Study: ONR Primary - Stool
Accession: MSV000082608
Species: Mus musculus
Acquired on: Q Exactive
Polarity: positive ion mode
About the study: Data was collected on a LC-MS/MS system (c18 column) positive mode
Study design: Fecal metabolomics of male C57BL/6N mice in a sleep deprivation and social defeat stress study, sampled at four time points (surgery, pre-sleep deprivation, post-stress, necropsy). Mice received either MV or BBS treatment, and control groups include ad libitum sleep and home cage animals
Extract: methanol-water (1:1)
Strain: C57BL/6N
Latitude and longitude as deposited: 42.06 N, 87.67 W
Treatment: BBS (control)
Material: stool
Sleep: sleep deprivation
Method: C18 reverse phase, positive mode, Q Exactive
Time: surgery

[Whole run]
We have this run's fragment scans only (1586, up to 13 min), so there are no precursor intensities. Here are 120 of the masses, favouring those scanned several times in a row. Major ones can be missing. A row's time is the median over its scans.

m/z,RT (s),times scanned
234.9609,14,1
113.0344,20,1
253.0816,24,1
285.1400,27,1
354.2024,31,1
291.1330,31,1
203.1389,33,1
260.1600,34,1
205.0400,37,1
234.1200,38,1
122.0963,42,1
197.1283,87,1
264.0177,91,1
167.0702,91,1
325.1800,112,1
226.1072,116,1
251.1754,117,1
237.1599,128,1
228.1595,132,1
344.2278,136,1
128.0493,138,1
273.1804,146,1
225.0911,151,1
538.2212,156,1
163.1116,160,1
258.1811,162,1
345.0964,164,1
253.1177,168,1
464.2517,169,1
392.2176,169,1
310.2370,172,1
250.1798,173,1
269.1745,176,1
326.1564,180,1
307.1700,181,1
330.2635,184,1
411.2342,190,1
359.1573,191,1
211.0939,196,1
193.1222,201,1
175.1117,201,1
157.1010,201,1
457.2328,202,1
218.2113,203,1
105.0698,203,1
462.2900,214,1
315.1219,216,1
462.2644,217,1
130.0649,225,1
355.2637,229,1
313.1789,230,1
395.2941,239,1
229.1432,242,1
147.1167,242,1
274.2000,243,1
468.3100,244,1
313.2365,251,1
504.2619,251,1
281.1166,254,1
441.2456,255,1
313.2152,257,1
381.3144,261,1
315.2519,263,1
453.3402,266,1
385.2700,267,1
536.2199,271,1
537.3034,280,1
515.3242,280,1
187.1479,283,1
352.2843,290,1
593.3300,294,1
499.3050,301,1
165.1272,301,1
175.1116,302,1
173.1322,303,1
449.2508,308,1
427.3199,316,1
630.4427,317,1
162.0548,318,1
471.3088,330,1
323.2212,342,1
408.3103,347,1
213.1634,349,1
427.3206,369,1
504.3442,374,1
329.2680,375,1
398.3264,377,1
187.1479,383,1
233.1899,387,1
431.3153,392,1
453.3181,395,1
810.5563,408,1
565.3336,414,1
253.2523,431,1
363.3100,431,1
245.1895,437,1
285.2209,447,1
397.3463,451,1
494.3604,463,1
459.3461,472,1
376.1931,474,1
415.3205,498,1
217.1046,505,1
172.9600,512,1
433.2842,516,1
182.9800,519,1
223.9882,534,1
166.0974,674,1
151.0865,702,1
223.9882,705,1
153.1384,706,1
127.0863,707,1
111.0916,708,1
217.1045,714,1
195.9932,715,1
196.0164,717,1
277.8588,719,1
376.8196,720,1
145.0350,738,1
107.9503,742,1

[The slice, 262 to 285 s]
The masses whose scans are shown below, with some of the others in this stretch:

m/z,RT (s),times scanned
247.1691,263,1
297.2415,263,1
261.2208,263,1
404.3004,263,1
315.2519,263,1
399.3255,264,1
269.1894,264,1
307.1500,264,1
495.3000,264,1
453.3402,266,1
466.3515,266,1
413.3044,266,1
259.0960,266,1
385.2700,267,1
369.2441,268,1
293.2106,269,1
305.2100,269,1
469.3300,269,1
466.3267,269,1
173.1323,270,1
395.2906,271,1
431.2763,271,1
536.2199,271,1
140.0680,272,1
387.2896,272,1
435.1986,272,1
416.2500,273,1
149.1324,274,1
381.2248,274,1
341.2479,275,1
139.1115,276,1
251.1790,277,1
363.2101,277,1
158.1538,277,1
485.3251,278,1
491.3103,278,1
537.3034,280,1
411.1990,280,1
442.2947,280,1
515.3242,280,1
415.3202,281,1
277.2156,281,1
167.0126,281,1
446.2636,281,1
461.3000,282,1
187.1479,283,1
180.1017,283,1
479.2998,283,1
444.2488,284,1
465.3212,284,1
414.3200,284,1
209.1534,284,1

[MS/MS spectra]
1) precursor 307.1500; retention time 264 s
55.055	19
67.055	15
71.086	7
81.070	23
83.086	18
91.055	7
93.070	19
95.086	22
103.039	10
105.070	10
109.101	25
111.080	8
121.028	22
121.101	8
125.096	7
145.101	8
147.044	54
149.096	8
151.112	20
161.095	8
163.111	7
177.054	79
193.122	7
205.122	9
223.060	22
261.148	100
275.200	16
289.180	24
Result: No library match. Formula: undetermined. By mass alone: 151.112 C10H15O+, 149.096 C10H13O+, 145.101 C11H13+, 125.096 C8H13O+, 121.101 C9H13+, 111.080 C7H11O+, 109.101 C8H13+, 105.070 C8H9+, 103.039 C4H7O3+, 95.086 C7H11+, 93.070 C7H9+, 91.055 C7H7+, 83.086 C6H11+, 81.070 C6H9+, 71.086 C5H11+, 67.055 C5H7+, 55.055 C4H7+.

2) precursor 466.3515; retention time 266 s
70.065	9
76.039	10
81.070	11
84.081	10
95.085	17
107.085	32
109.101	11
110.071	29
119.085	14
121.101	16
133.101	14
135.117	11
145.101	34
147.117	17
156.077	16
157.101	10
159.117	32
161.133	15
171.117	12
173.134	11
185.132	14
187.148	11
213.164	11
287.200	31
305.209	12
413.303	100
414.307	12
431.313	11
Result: Ion C27H48NO5+, likely [M+NH4]+ of C27H44O5; structure open.
Assigned peaks:
  81.070 = C6H9+
  95.085 = C7H11+
  107.085 = C8H11+
  109.101 = C8H13+
  119.085 = C9H11+
  121.101 = C9H13+
  133.101 = C10H13+
  135.117 = C10H15+
  145.101 = C11H13+
  147.117 = C11H15+
  157.101 = C12H13+
  159.117 = C12H15+
  161.133 = C12H17+
  171.117 = C13H15+
  185.132 = C14H17+
  187.148 = C14H19+
  213.164 = C16H21+
  413.303 = C27H41O3+ loss of 2 H2O + NH3

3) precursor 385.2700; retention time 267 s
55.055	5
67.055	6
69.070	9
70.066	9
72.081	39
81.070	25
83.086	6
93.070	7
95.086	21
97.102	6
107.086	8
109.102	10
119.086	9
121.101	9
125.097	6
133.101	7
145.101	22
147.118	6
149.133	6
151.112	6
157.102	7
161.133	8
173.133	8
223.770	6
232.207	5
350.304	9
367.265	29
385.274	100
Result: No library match. Formula: undetermined. By mass alone: 173.133 C13H17+, 157.102 C12H13+, 151.112 C10H15O+, 145.101 C11H13+, 133.101 C10H13+, 121.101 C9H13+, 119.086 C9H11+, 109.102 C8H13+, 107.086 C8H11+, 95.086 C7H11+, 93.070 C7H9+, 83.086 C6H11+, 81.070 C6H9+, 72.081 C4H10N+, 69.070 C5H9+, 67.055 C5H7+, 55.055 C4H7+.

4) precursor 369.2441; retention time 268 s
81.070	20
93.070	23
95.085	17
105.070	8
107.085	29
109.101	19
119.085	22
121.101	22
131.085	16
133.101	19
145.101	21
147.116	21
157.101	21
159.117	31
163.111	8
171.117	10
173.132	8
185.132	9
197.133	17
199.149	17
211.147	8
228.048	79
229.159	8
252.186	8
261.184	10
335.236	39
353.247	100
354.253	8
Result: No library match. Formula: undetermined. By mass alone: 173.132 C13H17+, 171.117 C13H15+, 159.117 C12H15+, 157.101 C12H13+, 147.116 C11H15+, 145.101 C11H13+, 133.101 C10H13+, 131.085 C10H11+, 121.101 C9H13+, 119.085 C9H11+, 109.101 C8H13+, 107.085 C8H11+, 105.070 C8H9+, 95.085 C7H11+, 93.070 C7H9+, 81.070 C6H9+.

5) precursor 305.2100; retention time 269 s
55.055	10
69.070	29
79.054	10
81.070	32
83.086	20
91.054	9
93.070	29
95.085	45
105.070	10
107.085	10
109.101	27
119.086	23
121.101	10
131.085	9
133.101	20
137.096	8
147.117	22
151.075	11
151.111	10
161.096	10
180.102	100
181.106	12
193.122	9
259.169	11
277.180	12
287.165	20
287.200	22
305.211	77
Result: Ion formula probably C19H29O3+.
Assigned peaks:
  55.055 = C4H7+
  69.070 = C5H9+
  79.054 = C6H7+
  81.070 = C6H9+
  83.086 = C6H11+
  91.054 = C7H7+
  93.070 = C7H9+
  95.085 = C7H11+
  105.070 = C8H9+
  107.085 = C8H11+
  109.101 = C8H13+
  119.086 = C9H11+
  121.101 = C9H13+
  131.085 = C10H11+
  133.101 = C10H13+
  137.096 = C9H13O+
  147.117 = C11H15+
  151.075 = C9H11O2+
  151.111 = C10H15O+
  161.096 = C11H13O+
  193.122 = C12H17O2+
  259.169 = C17H23O2+ loss of C2H6O
  277.180 = C17H25O3+ loss of C2H4
  287.200 = C19H27O2+ loss of H2O
  305.211 = C19H29O3+ (precursor)

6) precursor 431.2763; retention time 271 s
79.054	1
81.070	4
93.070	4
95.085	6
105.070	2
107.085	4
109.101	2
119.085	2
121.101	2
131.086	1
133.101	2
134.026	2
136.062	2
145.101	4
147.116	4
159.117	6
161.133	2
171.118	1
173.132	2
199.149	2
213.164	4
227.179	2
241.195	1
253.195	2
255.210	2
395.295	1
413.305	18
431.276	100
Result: Ion C24H40NaO5+, likely [M+Na]+ of C24H40O5; structure open. Class: Steroids and steroid derivatives.
Assigned peaks:
  79.054 = C6H7+
  81.070 = C6H9+
  93.070 = C7H9+
  95.085 = C7H11+
  105.070 = C8H9+
  107.085 = C8H11+
  109.101 = C8H13+
  119.085 = C9H11+
  121.101 = C9H13+
  131.086 = C10H11+
  133.101 = C10H13+
  145.101 = C11H13+
  147.116 = C11H15+
  159.117 = C12H15+
  161.133 = C12H17+
  171.118 = C13H15+
  173.132 = C13H17+
  213.164 = C16H21+
  227.179 = C17H23+
  241.195 = C18H25+
  431.276 = C24H40NaO5+ (precursor)
Ranked candidates for C24H40O5 [M+Na]+:
  0.22 cholic acid, CC(CCC(=O)O)C1CCC2C3C(O)CC4CC(O)CCC4(C)C3CC(O)C12C
  0.05 CC(C(=O)OCCO)C1CCC2C3C(O)CC4CC(O)CCC4(C)C3CCC12C
  0.04 3alpha,11beta,12beta-Trihydroxy-5beta-cholan-24-oic Acid, CC(CCC(=O)O)C1CCC2C3CCC4CC(O)CCC4(C)C3C(O)C(O)C12C
  0.04 6a,12a-Dihydroxylithocholic acid, CC(CCC(=O)O)C1CCC2C3CC(O)C4CC(O)CCC4(C)C3CC(O)C12C
  0.03 1,3,12-Trihydroxycholan-24-oic acid, CC(CCC(=O)O)C1CCC2C3CCC4CC(O)CC(O)C4(C)C3CC(O)C12C
  0.62 not listed

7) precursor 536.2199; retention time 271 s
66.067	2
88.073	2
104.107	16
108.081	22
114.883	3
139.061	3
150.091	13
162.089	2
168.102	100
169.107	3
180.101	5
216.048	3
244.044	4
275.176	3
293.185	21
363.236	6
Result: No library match. Formula: undetermined. By mass alone: 150.091 C9H12NO+, 108.081 C7H10N+, 104.107 C5H14NO+.

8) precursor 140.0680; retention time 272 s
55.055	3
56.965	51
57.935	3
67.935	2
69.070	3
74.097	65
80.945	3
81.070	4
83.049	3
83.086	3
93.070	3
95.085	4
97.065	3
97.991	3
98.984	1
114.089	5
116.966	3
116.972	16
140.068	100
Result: Ion formula probably C5H11NNaO2+. The call may need more than this one scan. Much of the strong signal is not assigned to this ion.

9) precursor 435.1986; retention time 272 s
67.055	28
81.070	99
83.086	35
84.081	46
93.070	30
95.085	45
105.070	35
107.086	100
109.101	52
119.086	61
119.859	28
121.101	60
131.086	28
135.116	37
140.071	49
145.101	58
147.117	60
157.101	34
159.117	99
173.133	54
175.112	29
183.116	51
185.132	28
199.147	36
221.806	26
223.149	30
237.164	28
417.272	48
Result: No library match. Formula: undetermined. By mass alone: 173.133 C13H17+, 159.117 C12H15+, 157.101 C12H13+, 147.117 C11H15+, 145.101 C11H13+, 140.071 C7H10NO2+, 135.116 C10H15+, 131.086 C10H11+, 121.101 C9H13+, 119.086 C9H11+, 109.101 C8H13+, 107.086 C8H11+, 105.070 C8H9+, 95.085 C7H11+, 93.070 C7H9+, 84.081 C5H10N+, 83.086 C6H11+, 81.070 C6H9+, 67.055 C5H7+.

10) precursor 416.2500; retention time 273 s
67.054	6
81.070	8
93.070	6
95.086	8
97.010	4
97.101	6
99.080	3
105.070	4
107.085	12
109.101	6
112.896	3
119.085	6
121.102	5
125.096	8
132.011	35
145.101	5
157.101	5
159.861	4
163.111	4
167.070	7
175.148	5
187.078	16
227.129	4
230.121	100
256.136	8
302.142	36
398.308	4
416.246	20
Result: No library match. Formula: undetermined. By mass alone: 157.101 C12H13+, 125.096 C8H13O+, 119.085 C9H11+, 109.101 C8H13+, 107.085 C8H11+, 97.101 C7H13+, 95.086 C7H11+, 93.070 C7H9+, 81.070 C6H9+, 67.054 C5H7+.

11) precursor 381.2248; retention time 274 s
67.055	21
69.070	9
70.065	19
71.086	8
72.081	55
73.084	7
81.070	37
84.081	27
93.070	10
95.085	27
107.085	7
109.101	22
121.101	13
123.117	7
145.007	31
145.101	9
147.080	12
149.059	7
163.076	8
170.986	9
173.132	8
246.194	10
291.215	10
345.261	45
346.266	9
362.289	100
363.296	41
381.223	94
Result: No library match. Formula: undetermined. By mass alone: 173.132 C13H17+, 145.101 C11H13+, 123.117 C9H15+, 121.101 C9H13+, 109.101 C8H13+, 107.085 C8H11+, 95.085 C7H11+, 93.070 C7H9+, 84.081 C5H10N+, 81.070 C6H9+, 72.081 C4H10N+, 71.086 C5H11+, 70.065 C4H8N+, 69.070 C5H9+, 67.055 C5H7+.

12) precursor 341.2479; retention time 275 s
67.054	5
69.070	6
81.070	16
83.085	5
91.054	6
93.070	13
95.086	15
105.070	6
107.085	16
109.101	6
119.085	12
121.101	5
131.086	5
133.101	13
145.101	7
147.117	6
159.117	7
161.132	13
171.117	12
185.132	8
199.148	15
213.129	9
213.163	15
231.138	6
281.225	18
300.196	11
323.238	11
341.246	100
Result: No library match. Formula: undetermined. Mass differences fit H2O to 323.238. By mass alone: 171.117 C13H15+, 161.132 C12H17+, 159.117 C12H15+, 147.117 C11H15+, 145.101 C11H13+, 133.101 C10H13+, 131.086 C10H11+, 121.101 C9H13+, 119.085 C9H11+, 109.101 C8H13+, 107.085 C8H11+, 105.070 C8H9+, 95.086 C7H11+, 93.070 C7H9+, 91.054 C7H7+, 83.085 C6H11+, 81.070 C6H9+, 69.070 C5H9+, 67.054 C5H7+.

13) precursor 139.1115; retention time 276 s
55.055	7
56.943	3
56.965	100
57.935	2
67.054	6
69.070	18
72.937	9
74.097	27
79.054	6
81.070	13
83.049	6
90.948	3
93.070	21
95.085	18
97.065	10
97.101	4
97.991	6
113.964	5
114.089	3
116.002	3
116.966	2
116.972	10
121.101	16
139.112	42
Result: The ion is C9H15O+.

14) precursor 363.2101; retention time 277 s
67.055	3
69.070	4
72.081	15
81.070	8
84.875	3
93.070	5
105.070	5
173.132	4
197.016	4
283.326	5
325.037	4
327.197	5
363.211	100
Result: Ion formula probably C20H31N2O2S+. This ion alone may not settle the call.
Assigned peaks:
  67.055 = C5H7+
  69.070 = C5H9+
  72.081 = C4H10N+
  81.070 = C6H9+
  93.070 = C7H9+
  105.070 = C8H9+
  173.132 = C13H17+
  363.211 = C20H31N2O2S+ (precursor)

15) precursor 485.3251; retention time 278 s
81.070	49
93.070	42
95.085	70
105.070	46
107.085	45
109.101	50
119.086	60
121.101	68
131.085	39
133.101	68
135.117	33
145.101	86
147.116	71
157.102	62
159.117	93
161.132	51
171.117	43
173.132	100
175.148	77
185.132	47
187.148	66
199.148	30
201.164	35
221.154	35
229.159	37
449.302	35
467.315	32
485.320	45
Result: Ion C30H45O5+, likely [M+H]+ of C30H44O5; structure open.
Assigned peaks:
  81.070 = C6H9+
  93.070 = C7H9+
  95.085 = C7H11+
  105.070 = C8H9+
  107.085 = C8H11+
  109.101 = C8H13+
  119.086 = C9H11+
  121.101 = C9H13+
  131.085 = C10H11+
  133.101 = C10H13+
  135.117 = C10H15+
  145.101 = C11H13+
  147.116 = C11H15+
  157.102 = C12H13+
  159.117 = C12H15+
  161.132 = C12H17+
  171.117 = C13H15+
  173.132 = C13H17+
  175.148 = C13H19+
  185.132 = C14H17+
  187.148 = C14H19+
  199.148 = C15H19+
  201.164 = C15H21+
  221.154 = C14H21O2+
  229.159 = C16H21O+
  467.315 = C30H43O4+ loss of H2O

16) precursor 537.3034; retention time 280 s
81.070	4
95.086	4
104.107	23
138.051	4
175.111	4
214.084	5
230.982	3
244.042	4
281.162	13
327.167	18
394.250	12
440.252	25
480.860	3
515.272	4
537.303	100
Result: Ion C28H42N4NaO5+, likely [M+Na]+ of C28H42N4O5; structure open. This ion alone may not settle the call.
Assigned peaks:
  81.070 = C6H9+
  95.086 = C7H11+
  104.107 = C5H14NO+
  175.111 = C12H15O+
  214.084 = C11H13NNaO2+
  281.162 = C16H22N2NaO+
  440.252 = C23H35N3NaO4+ loss of C5H7NO
  537.303 = C28H42N4NaO5+ (precursor)

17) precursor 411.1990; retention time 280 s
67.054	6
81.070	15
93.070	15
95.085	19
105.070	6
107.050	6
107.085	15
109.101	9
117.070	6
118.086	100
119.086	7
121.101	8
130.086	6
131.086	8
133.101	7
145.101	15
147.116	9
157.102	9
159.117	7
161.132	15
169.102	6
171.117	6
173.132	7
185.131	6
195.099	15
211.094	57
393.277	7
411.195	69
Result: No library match. Formula: undetermined. By mass alone: 173.132 C13H17+, 171.117 C13H15+, 169.102 C13H13+, 161.132 C12H17+, 159.117 C12H15+, 157.102 C12H13+, 147.116 C11H15+, 145.101 C11H13+, 133.101 C10H13+, 131.086 C10H11+, 130.086 C6H12NO2+, 121.101 C9H13+, 119.086 C9H11+, 118.086 C5H12NO2+, 117.070 C9H9+, 109.101 C8H13+, 107.085 C8H11+, 107.050 C7H7O+, 105.070 C8H9+, 95.085 C7H11+, 93.070 C7H9+, 81.070 C6H9+, 67.054 C5H7+.

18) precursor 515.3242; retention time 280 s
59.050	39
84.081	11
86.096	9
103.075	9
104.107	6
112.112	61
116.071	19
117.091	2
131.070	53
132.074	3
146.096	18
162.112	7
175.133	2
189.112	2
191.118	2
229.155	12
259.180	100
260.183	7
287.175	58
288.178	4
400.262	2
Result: Ion C28H43N4O5+, likely [M+H]+ of C28H42N4O5; structure open. This scan alone may not settle the call.
Assigned peaks:
  59.050 = C3H7O+
  84.081 = C5H10N+
  86.096 = C5H12N+
  103.075 = C5H11O2+
  104.107 = C5H14NO+
  112.112 = C7H14N+
  116.071 = C5H10NO2+
  131.070 = C6H11O3+
  146.096 = C10H12N+
  162.112 = C7H16NO3+
  229.155 = C11H21N2O3+
  259.180 = C16H23N2O+
  287.175 = C17H23N2O2+

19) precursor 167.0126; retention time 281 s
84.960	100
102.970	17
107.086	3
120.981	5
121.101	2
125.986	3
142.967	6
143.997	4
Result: Reads as inorganic or metal-containing ion.

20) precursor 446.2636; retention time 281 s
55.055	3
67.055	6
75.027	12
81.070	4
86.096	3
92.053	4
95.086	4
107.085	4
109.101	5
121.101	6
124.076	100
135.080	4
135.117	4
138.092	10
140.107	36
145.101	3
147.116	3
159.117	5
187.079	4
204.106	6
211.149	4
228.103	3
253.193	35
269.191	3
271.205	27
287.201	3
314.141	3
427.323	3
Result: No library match. Formula: undetermined. By mass alone: 140.107 C8H14NO+, 124.076 C7H10NO+, 121.101 C9H13+, 109.101 C8H13+, 67.055 C5H7+.

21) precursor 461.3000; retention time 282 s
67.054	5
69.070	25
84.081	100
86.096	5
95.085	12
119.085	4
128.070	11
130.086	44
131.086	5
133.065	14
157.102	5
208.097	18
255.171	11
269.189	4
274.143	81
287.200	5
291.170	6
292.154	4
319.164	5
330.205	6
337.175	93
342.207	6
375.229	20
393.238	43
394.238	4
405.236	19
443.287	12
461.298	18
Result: Ion C26H41N2O5+, likely [M+H]+ of C26H40N2O5; structure open.
Assigned peaks:
  67.054 = C5H7+
  69.070 = C5H9+
  84.081 = C5H10N+
  86.096 = C5H12N+
  95.085 = C7H11+
  119.085 = C9H11+
  128.070 = C6H10NO2+
  130.086 = C6H12NO2+
  131.086 = C10H11+
  133.065 = C9H9O+
  157.102 = C12H13+
  208.097 = C11H14NO3+
  269.189 = C19H25O+
  274.143 = C16H20NO3+
  287.200 = C19H27O2+
  291.170 = C16H23N2O3+
  292.154 = C16H22NO4+
  319.164 = C17H23N2O4+
  330.205 = C20H28NO3+
  337.175 = C17H25N2O5+
  342.207 = C21H28NO3+
  375.229 = C21H31N2O4+ loss of C5H10O
  393.238 = C21H33N2O5+ loss of C5H8
  394.238 = C25H32NO3+
  461.298 = C26H41N2O5+ (precursor)

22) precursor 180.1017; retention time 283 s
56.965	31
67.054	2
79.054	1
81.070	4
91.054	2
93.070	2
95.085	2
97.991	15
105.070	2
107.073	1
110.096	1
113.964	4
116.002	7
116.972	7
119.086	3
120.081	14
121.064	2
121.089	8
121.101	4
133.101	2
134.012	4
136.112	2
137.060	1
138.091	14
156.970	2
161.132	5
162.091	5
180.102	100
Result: The ion is C10H14NO2+.

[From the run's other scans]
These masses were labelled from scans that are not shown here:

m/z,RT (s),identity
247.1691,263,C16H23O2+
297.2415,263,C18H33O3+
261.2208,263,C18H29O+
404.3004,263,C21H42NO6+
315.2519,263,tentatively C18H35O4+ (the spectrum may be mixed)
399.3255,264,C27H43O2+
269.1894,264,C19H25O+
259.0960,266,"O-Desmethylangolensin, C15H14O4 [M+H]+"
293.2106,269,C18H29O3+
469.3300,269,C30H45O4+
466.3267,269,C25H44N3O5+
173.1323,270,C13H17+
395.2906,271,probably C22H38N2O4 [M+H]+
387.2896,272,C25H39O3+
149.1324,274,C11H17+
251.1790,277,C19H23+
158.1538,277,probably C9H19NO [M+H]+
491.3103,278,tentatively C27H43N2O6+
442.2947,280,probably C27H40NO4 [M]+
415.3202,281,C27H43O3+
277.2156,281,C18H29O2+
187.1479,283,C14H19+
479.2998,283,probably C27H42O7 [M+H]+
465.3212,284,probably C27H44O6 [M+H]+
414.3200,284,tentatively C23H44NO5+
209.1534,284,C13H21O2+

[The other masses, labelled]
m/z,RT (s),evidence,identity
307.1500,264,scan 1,unknown
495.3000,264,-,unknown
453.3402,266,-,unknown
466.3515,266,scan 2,probably C27H44O5 [M+NH4]+
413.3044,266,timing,probably [M+H-2H2O]+ of the molecule that gives 466.3515 (C27H44O5)
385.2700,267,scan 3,unknown
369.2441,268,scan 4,unknown
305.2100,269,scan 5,tentatively C19H29O3+
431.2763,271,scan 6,probably C24H40O5 [M+Na]+
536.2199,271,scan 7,unknown
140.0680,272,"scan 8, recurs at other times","tentatively C5H11NNaO2+ (the spectrum may be mixed) (perhaps background, or a peak's tail)"
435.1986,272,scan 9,unknown
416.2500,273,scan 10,unknown
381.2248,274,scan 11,unknown
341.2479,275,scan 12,unknown
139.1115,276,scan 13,probably C9H15O+
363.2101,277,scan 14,tentatively C20H31N2O2S+
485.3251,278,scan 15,probably C30H44O5 [M+H]+
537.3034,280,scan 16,probably C28H42N4O5 [M+Na]+
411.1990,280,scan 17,unknown
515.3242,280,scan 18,probably C28H42N4O5 [M+H]+
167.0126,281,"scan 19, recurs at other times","probably an inorganic or metal-containing ion (perhaps background, or a peak's tail)"
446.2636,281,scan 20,unknown
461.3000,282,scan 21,probably C26H40N2O5 [M+H]+
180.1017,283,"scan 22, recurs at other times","probably C10H14NO2+ (perhaps background, or a peak's tail)"
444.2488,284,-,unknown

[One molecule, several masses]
- At 266 s, 2 masses probably come from one molecule, C27H44O5: 466.3515 [M+NH4]+ and 413.3044 [M+H-2H2O]+.